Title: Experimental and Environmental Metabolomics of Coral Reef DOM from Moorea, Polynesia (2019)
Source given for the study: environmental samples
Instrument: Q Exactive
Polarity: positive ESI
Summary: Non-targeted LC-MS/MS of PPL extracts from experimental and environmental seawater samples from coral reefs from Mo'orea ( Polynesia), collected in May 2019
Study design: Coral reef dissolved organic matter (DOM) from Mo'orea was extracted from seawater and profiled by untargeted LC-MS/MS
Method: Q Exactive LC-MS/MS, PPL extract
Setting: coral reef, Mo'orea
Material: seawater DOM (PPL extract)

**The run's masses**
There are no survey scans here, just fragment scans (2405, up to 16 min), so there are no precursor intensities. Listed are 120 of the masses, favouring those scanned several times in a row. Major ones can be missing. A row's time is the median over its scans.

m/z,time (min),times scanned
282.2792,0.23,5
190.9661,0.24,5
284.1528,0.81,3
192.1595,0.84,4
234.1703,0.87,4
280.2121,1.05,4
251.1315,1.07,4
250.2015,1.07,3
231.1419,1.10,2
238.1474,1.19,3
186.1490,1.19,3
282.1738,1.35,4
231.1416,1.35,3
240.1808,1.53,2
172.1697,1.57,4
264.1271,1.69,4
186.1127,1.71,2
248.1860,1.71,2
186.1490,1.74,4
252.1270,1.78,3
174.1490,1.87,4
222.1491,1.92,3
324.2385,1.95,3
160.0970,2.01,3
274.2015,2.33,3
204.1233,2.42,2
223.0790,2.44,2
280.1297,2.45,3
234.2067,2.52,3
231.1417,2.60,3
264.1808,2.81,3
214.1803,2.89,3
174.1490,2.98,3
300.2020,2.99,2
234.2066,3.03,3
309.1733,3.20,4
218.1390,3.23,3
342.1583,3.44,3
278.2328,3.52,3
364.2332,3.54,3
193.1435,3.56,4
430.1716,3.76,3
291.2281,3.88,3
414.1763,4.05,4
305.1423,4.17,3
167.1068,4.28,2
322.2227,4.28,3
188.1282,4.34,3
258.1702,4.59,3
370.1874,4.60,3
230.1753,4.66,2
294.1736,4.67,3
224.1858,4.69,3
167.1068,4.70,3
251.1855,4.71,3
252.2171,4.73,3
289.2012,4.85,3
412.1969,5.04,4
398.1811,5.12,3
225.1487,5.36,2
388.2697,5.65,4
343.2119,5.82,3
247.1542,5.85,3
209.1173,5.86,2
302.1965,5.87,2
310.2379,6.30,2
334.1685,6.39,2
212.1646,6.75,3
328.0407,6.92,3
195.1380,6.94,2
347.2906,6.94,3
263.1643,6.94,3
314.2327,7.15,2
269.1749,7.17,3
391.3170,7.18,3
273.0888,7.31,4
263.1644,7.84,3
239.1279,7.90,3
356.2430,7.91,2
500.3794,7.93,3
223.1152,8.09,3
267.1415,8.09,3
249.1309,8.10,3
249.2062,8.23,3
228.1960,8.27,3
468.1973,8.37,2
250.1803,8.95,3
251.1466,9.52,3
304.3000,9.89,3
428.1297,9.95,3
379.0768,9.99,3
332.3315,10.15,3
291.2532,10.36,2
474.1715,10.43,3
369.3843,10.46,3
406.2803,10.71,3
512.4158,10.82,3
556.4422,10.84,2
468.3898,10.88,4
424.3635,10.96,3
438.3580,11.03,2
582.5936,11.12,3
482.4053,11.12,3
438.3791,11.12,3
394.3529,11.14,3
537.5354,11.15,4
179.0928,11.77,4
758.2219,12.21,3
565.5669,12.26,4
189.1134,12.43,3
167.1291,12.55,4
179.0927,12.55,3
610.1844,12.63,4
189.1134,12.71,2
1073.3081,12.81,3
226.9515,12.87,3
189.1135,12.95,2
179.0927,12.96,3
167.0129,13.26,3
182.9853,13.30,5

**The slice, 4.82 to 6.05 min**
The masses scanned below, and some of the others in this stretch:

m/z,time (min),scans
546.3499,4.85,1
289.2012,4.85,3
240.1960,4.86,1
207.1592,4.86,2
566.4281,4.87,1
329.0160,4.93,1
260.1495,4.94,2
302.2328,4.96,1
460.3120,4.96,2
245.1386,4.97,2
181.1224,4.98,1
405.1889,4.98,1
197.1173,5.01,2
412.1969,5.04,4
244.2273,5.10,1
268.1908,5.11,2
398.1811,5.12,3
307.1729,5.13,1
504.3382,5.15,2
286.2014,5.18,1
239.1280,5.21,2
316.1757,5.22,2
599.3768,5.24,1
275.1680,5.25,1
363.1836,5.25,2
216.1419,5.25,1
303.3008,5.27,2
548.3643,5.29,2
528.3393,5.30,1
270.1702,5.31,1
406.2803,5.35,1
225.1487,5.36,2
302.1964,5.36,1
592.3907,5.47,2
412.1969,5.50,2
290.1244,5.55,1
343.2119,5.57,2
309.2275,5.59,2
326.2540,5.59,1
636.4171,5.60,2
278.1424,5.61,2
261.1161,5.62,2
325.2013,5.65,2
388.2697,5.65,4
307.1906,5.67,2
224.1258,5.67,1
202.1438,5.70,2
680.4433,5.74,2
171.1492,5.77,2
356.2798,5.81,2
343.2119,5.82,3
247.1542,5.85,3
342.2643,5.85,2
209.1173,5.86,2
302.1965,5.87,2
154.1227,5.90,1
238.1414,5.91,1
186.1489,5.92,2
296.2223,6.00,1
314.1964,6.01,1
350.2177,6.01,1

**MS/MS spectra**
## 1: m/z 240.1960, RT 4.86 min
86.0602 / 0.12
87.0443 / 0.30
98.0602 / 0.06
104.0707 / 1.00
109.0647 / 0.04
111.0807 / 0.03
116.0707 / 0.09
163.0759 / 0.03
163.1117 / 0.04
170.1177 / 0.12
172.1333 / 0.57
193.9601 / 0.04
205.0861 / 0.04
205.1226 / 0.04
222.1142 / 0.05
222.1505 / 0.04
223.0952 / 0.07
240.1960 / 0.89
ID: Ion C14H26NO2+, likely [M+H]+ of C14H25NO2; structure open. (p = 0.90).
Peaks:
  86.0602 C4H8NO+
  87.0443 C4H7O2+
  98.0602 C5H8NO+
  104.0707 C4H10NO2+
  109.0647 C7H9O+
  116.0707 C5H10NO2+
  170.1177 C9H16NO2+ loss of C5H10
  172.1333 C9H18NO2+ loss of C5H8
  240.1960 C14H26NO2+ (precursor)
Chance of each structure for C14H25NO2 [M+H]+:
  CC(C)=CCN(CC=C(C)C)CCCC(=O)O (in silico) (0.11)
  none of these (0.89)

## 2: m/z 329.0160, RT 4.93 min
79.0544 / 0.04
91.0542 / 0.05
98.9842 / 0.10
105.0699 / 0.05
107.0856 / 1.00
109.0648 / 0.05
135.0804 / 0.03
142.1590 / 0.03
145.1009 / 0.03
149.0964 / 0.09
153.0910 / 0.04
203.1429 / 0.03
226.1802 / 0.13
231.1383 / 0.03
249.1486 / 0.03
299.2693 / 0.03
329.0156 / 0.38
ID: Small ions: 107.0856 C8H11+. No formula scored well. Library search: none.

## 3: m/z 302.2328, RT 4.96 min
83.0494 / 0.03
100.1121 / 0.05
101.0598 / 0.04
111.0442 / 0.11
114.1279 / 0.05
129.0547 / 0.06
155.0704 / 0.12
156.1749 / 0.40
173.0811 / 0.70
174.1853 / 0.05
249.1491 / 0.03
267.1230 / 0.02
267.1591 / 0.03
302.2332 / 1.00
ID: Tentatively 6-[2-(dibutylamino)ethoxy]-6-oxohexanoic acid, CCCCN(CCCC)CCOC(=O)CCCCC(=O)O or a related isomer (C16H31NO4, [M+H]+). (p = 0.51). Class: Fatty Acyls.
Peaks:
  83.0494 C5H7O+
  100.1121 C6H14N+
  101.0598 C5H9O2+
  111.0442 C6H7O2+
  114.1279 C7H16N+
  129.0547 C6H9O3+
  155.0704 C8H11O3+
  156.1749 C10H22N+
  173.0811 C8H13O4+
  174.1853 C10H24NO+
  302.2332 C16H32NO4+ (precursor)
Chance of each structure for C16H31NO4 [M+H]+:
  6-[2-(dibutylamino)ethoxy]-6-oxohexanoic acid, CCCCN(CCCC)CCOC(=O)CCCCC(=O)O (0.37)
  none of these (0.63)

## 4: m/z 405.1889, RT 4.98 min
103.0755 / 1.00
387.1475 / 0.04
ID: Ion C20H30NaO7+, likely [M+Na]+ of C20H30O7; structure open. Another ion of the same compound would help confirm this. (p = 0.73).
Peaks:
  103.0755 C5H11O2+

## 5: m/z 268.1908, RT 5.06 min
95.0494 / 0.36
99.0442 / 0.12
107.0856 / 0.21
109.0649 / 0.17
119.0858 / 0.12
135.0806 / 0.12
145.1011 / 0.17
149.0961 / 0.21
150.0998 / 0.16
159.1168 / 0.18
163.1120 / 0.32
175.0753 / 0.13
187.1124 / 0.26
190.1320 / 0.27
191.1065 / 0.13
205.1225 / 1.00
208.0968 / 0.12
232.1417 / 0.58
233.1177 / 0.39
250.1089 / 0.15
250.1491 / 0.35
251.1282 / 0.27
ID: Ion C15H26NO3+, likely [M+NH4]+ of C15H22O3; structure open. (p = 0.82).
Peaks:
  95.0494 C6H7O+
  99.0442 C5H7O2+
  107.0856 C8H11+
  109.0649 C7H9O+
  119.0858 C9H11+
  135.0806 C9H11O+
  145.1011 C11H13+
  149.0961 C10H13O+
  159.1168 C12H15+
  163.1120 C11H15O+
  187.1124 C13H15O+
  191.1065 C12H15O2+
  205.1225 C13H17O2+

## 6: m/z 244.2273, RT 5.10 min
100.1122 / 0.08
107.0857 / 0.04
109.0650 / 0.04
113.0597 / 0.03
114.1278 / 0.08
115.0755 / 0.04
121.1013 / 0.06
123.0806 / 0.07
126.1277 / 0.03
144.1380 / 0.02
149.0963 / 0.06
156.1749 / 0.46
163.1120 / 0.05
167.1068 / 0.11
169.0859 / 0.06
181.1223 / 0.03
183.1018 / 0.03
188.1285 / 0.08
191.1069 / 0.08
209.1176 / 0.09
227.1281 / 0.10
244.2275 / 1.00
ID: Best ion formula, uncertain: C14H30NO2+. (p = 0.86).
Peaks:
  100.1122 C6H14N+
  107.0857 C8H11+
  109.0650 C7H9O+
  113.0597 C6H9O2+
  114.1278 C7H16N+
  115.0755 C6H11O2+
  121.1013 C9H13+
  123.0806 C8H11O+
  126.1277 C8H16N+
  144.1380 C8H18NO+
  156.1749 C10H22N+ loss of C4H8O2
  244.2275 C14H30NO2+ (precursor)

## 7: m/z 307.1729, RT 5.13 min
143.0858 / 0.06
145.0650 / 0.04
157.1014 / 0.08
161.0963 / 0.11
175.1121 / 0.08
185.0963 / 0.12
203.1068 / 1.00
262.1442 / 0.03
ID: Best ion formula, uncertain: C18H27O2S+. (p = 0.59).
Peaks:
  143.0858 C11H11+
  157.1014 C12H13+
  161.0963 C11H13O+
  175.1121 C12H15O+
  185.0963 C13H13O+
  203.1068 C13H15O2+

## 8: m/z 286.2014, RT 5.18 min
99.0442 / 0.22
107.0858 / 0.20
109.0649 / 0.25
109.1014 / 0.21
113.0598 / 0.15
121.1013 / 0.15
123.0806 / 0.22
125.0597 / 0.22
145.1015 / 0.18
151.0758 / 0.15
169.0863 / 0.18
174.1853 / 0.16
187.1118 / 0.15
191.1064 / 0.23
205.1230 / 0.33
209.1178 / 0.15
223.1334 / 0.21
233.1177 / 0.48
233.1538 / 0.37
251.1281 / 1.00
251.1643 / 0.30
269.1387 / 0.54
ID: Best ion formula, uncertain: C15H28NO4+. (p = 0.65).
Peaks:
  99.0442 C5H7O2+
  107.0858 C8H11+
  109.0649 C7H9O+
  109.1014 C8H13+
  113.0598 C6H9O2+
  121.1013 C9H13+
  123.0806 C8H11O+
  125.0597 C7H9O2+
  145.1015 C11H13+
  151.0758 C9H11O2+
  169.0863 C9H13O3+
  174.1853 C10H24NO+
  187.1118 C13H15O+
  191.1064 C12H15O2+
  205.1230 C13H17O2+
  209.1178 C12H17O3+
  223.1334 C13H19O3+
  233.1538 C15H21O2+ loss of 2 H2O + NH3
  251.1643 C15H23O3+ loss of H2O + NH3

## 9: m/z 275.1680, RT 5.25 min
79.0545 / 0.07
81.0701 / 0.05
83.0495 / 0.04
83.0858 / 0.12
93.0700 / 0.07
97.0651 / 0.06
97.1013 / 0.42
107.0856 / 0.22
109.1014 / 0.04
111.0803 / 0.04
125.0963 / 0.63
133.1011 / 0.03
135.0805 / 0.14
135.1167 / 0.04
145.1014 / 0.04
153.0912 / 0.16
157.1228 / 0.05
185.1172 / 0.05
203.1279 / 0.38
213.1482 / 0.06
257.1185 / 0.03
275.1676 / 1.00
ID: Small ions: 157.1228 C9H17O2+, 125.0963 C8H13O+, 111.0803 C7H11O+, 109.1014 C8H13+, 97.1013 C7H13+, 97.0651 C6H9O+, 83.0858 C6H11+, 83.0495 C5H7O+, 81.0701 C6H9+. No formula scored well. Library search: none.

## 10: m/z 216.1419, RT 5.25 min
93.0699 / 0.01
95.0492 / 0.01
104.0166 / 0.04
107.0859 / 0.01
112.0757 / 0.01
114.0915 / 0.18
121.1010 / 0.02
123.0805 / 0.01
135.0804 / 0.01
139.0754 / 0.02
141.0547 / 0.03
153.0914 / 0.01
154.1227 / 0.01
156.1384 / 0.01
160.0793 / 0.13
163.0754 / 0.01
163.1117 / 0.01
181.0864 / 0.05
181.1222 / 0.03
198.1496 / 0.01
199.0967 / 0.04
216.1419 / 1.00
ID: Best ion formula, uncertain: C11H22NOS+. Another ion of the same compound would help confirm this. (p = 0.56).
Peaks:
  93.0699 C7H9+
  95.0492 C6H7O+
  104.0166 C3H6NOS+
  107.0859 C8H11+
  112.0757 C6H10NO+
  114.0915 C6H12NO+
  121.1010 C9H13+
  123.0805 C8H11O+
  154.1227 C9H16NO+ loss of C2H6S
  156.1384 C9H18NO+ loss of C2H4S
  160.0793 C7H14NOS+ loss of C4H8
  216.1419 C11H22NOS+ (precursor)

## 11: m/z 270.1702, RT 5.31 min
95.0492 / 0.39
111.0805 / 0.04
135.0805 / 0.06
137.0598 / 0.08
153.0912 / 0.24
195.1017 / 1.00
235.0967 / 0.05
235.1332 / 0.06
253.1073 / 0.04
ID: Ion formula C14H24NO4+; adduct and structure open. (p = 1.00).
Peaks:
  95.0492 C6H7O+
  111.0805 C7H11O+
  135.0805 C9H11O+
  137.0598 C8H9O2+
  153.0912 C9H13O2+
  195.1017 C11H15O3+ loss of C3H9NO
  235.1332 C14H19O3+ loss of H2O + NH3

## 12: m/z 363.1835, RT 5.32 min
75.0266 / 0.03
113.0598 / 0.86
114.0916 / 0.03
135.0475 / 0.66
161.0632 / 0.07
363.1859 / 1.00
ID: Small ions: 113.0598 C6H9O2+. Formula candidates: C17H31O6S+, score 0.34. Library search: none.

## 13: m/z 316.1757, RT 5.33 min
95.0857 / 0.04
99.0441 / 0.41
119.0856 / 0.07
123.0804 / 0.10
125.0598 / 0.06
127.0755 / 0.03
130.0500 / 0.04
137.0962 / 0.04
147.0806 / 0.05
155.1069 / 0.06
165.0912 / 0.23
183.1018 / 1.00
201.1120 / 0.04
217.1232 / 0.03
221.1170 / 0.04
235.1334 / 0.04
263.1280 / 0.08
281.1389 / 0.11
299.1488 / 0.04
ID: Ion formula C15H26NO6+; adduct and structure open. (p = 1.00).
Peaks:
  99.0441 C5H7O2+
  119.0856 C9H11+
  123.0804 C8H11O+
  125.0598 C7H9O2+
  137.0962 C9H13O+
  147.0806 C10H11O+
  155.1069 C9H15O2+
  165.0912 C10H13O2+
  183.1018 C10H15O3+
  263.1280 C15H19O4+ loss of 2 H2O + NH3
  281.1389 C15H21O5+ loss of H2O + NH3

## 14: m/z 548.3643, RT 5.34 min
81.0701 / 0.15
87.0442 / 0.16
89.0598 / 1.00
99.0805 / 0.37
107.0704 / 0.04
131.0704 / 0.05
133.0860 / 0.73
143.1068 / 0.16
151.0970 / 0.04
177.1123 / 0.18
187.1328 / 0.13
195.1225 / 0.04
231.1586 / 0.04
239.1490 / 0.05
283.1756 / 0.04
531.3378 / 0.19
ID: Ion C24H54NO12+, likely [M+NH4]+ of C24H50O12; structure open. (p = 0.99). Class: Organooxygen compounds.
Peaks:
  81.0701 C6H9+
  87.0442 C4H7O2+
  89.0598 C4H9O2+
  99.0805 C6H11O+
  107.0704 C4H11O3+
  131.0704 C6H11O3+
  133.0860 C6H13O3+
  143.1068 C8H15O2+
  177.1123 C8H17O4+
  187.1328 C10H19O3+
  195.1225 C8H19O5+
  239.1490 C10H23O6+
  531.3378 C24H51O12+ loss of NH3

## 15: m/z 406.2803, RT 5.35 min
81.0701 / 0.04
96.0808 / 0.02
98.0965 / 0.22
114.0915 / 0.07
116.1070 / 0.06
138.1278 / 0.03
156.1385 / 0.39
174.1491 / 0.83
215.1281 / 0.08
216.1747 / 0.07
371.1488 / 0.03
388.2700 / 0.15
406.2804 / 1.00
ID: Ion C20H40NO7+, likely [M+H]+ of C20H39NO7; structure open. (p = 0.84).
Peaks:
  81.0701 C6H9+
  98.0965 C6H12N+
  114.0915 C6H12NO+
  116.1070 C6H14NO+
  156.1385 C9H18NO+
  174.1491 C9H20NO2+
  215.1281 C11H19O4+
  216.1747 C15H22N+
  388.2700 C20H38NO6+ loss of H2O
  406.2804 C20H40NO7+ (precursor)

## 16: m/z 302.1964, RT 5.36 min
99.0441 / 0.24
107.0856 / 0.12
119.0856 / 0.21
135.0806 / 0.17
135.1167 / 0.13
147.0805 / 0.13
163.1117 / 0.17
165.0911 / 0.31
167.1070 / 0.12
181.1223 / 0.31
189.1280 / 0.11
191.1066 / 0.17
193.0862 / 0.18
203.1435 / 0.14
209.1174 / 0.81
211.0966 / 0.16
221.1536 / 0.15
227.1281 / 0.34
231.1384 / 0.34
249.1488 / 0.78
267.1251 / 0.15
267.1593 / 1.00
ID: Ion formula C15H28NO5+; adduct and structure open. (p = 1.00).
Peaks:
  99.0441 C5H7O2+
  107.0856 C8H11+
  119.0856 C9H11+
  135.0806 C9H11O+
  135.1167 C10H15+
  147.0805 C10H11O+
  163.1117 C11H15O+
  165.0911 C10H13O2+
  167.1070 C10H15O2+
  181.1223 C11H17O2+
  189.1280 C13H17O+
  191.1066 C12H15O2+
  203.1435 C14H19O+
  209.1174 C12H17O3+
  221.1536 C14H21O2+
  227.1281 C12H19O4+ loss of C3H9NO
  231.1384 C15H19O2+
  249.1488 C15H21O3+ loss of 2 H2O + NH3
  267.1593 C15H23O4+ loss of H2O + NH3

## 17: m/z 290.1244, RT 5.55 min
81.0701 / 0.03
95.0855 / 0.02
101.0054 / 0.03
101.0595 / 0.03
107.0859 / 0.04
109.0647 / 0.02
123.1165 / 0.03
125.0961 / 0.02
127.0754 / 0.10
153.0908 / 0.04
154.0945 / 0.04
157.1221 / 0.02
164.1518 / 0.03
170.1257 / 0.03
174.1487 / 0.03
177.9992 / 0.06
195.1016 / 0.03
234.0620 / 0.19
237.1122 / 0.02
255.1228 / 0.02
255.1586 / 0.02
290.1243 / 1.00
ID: Mass differences fit C4H8 to 234.0620. Formula candidates: C13H24NO2S2+, score 0.76. Top candidate: [M+H]+ of C13H23NO2S2. Under C13H24NO2S2+: fragments: 234.0620 C9H16NO2S2+, 177.9992 C5H8NO2S2+, 174.1487 C9H20NO2+, 157.1221 C9H17O2+, 153.0908 C9H13O2+, 127.0754 C7H11O2+, 125.0961 C8H13O+, 123.1165 C9H15+, 109.0647 C7H9O+, 107.0859 C8H11+, 101.0595 C5H9O2+, 101.0054 C4H5OS+, 95.0855 C7H11+, 81.0701 C6H9+. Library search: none.

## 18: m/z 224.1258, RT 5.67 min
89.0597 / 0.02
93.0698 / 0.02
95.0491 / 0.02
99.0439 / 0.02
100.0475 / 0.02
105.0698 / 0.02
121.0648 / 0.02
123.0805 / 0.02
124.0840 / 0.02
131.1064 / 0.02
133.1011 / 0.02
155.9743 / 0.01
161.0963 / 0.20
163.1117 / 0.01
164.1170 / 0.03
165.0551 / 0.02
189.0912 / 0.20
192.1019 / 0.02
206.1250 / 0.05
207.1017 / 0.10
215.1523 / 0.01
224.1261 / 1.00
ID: Ion formula C10H19NNaO3+; adduct and structure open. Another ion of the same compound would help confirm this.

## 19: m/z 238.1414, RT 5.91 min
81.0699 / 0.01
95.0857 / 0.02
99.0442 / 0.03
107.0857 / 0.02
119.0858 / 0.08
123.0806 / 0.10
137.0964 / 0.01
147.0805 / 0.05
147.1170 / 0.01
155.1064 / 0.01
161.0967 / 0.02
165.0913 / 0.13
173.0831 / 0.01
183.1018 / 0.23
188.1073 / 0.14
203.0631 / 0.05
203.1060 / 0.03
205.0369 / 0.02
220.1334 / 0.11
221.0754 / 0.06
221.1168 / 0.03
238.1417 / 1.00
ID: Ion C11H21NNaO3+, likely [M+Na]+ of C11H21NO3; structure open. Another ion of the same compound would help confirm this. (p = 0.93).
Peaks:
  81.0699 C6H9+
  95.0857 C7H11+
  99.0442 C5H7O2+
  107.0857 C8H11+
  119.0858 C9H11+
  123.0806 C8H11O+
  137.0964 C9H13O+
  147.0805 C10H11O+
  147.1170 C11H15+
  155.1064 C9H15O2+ loss of C2H6NNaO
  161.0967 C11H13O+
  165.0913 C10H13O2+
  183.1018 C10H15O3+
  238.1417 C11H21NNaO3+ (precursor)

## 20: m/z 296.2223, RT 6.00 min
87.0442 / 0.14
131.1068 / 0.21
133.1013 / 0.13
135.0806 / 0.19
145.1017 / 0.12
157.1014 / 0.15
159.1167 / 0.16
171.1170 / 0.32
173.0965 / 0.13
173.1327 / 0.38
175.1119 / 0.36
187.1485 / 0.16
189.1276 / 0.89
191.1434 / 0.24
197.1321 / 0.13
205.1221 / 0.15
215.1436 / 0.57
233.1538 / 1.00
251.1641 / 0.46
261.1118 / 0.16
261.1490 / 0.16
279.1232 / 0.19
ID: Ion C17H30NO3+, likely [M+NH4]+ of C17H26O3; structure open. (p = 0.85).
Peaks:
  87.0442 C4H7O2+
  131.1068 C7H15O2+
  133.1013 C10H13+
  135.0806 C9H11O+
  145.1017 C11H13+
  157.1014 C12H13+
  159.1167 C12H15+
  187.1485 C14H19+
  191.1434 C13H19O+
  197.1321 C15H17+
  215.1436 C15H19O+
  233.1538 C15H21O2+
  251.1641 C15H23O3+ loss of C2H7N

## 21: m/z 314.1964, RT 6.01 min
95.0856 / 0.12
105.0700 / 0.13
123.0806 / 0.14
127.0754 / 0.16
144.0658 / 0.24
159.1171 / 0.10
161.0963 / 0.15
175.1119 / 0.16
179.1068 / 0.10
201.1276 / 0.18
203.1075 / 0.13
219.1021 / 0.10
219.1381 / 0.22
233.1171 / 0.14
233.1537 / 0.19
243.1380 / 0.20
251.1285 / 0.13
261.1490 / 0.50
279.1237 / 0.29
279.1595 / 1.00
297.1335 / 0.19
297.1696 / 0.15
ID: Ion formula C16H28NO5+; adduct and structure open. (p = 1.00).
Peaks:
  95.0856 C7H11+
  105.0700 C8H9+
  123.0806 C8H11O+
  127.0754 C7H11O2+
  159.1171 C12H15+
  161.0963 C11H13O+
  179.1068 C11H15O2+
  201.1276 C14H17O+
  203.1075 C13H15O2+
  219.1021 C13H15O3+
  219.1381 C14H19O2+
  233.1171 C14H17O3+
  233.1537 C15H21O2+
  243.1380 C16H19O2+
  251.1285 C14H19O4+
  261.1490 C16H21O3+ loss of 2 H2O + NH3
  279.1595 C16H23O4+ loss of H2O + NH3
  297.1696 C16H25O5+ loss of NH3

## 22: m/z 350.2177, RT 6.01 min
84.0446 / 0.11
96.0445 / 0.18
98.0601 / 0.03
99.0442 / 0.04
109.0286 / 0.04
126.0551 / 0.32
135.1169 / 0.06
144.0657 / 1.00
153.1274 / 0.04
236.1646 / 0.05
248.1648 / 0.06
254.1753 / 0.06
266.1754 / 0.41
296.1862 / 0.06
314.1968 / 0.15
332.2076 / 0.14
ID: Ion formula C16H32NO7+; adduct and structure open. (p = 1.00).
Peaks:
  84.0446 C4H6NO+
  96.0445 C5H6NO+
  126.0551 C6H8NO2+
  135.1169 C10H15+
  144.0657 C6H10NO3+
  236.1646 C14H22NO2+
  248.1648 C15H22NO2+
  254.1753 C14H24NO3+
  266.1754 C15H24NO3+
  296.1862 C16H26NO4+ loss of 3 H2O
  314.1968 C16H28NO5+ loss of 2 H2O
  332.2076 C16H30NO6+ loss of H2O

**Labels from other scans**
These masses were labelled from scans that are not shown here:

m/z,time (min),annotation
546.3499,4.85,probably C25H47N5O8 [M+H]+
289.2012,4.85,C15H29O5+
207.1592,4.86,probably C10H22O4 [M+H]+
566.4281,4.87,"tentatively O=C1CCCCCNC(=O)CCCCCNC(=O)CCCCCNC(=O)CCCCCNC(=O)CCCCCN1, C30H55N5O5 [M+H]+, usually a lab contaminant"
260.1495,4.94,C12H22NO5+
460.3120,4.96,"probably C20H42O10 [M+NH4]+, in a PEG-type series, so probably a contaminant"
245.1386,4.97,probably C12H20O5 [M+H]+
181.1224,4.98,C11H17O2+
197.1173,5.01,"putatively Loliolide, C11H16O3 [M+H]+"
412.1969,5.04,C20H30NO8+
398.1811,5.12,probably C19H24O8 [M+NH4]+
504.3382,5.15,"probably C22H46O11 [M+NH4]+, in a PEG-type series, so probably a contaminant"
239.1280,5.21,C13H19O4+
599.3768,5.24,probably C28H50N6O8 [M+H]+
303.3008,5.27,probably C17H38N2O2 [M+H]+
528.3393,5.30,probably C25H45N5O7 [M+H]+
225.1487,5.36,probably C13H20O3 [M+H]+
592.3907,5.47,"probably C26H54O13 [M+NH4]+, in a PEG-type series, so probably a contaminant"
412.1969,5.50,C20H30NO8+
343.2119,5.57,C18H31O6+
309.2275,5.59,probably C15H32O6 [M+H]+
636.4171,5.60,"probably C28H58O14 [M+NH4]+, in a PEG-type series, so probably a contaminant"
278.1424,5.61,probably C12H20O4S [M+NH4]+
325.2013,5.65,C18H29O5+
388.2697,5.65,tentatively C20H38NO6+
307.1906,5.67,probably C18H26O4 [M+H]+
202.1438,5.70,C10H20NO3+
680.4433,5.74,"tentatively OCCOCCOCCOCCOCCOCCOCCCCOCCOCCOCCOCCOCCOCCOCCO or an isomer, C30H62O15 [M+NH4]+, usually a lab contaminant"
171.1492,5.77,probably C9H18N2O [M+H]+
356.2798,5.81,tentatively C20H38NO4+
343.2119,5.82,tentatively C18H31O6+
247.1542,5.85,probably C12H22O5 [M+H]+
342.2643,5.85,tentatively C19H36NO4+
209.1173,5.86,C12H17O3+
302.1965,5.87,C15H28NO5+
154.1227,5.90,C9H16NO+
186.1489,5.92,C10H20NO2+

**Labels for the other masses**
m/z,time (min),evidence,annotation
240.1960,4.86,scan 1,probably C14H25NO2 [M+H]+
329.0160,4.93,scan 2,unlabelled
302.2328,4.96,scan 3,"tentatively 6-[2-(dibutylamino)ethoxy]-6-oxohexanoic acid or an isomer, C16H31NO4 [M+H]+"
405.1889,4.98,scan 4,probably C20H30O7 [M+Na]+
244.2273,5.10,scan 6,tentatively C14H30NO2+
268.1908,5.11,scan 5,probably C15H22O3 [M+NH4]+
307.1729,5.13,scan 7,tentatively C18H27O2S+
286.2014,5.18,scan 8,tentatively C15H28NO4+
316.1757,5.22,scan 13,C15H26NO6+
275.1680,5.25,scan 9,unlabelled
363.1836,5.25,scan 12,unlabelled
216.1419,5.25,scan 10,tentatively C11H22NOS+
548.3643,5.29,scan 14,"probably C24H50O12 [M+NH4]+, in a PEG-type series, so probably a contaminant"
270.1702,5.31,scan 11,C14H24NO4+
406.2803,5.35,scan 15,probably C20H39NO7 [M+H]+
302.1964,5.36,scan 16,C15H28NO5+
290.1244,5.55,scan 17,unlabelled
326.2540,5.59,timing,probably [M+NH4]+ of the molecule that gives 309.2275 (C15H32O6)
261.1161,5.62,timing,probably [M+H]+ of the molecule that gives 278.1424 (C12H20O4S)
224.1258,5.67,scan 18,probably C10H19NNaO3+
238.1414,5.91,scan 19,probably C11H21NO3 [M+Na]+
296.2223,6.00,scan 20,probably C17H26O3 [M+NH4]+
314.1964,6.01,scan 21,C16H28NO5+
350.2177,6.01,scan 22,C16H32NO7+

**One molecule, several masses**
- At 5.59 min, 2 masses probably come from one molecule, C15H32O6: 309.2275 [M+H]+ and 326.2540 [M+NH4]+.
- At 5.61 min, 2 masses probably come from one molecule, C12H20O4S: 278.1424 [M+NH4]+ and 261.1161 [M+H]+.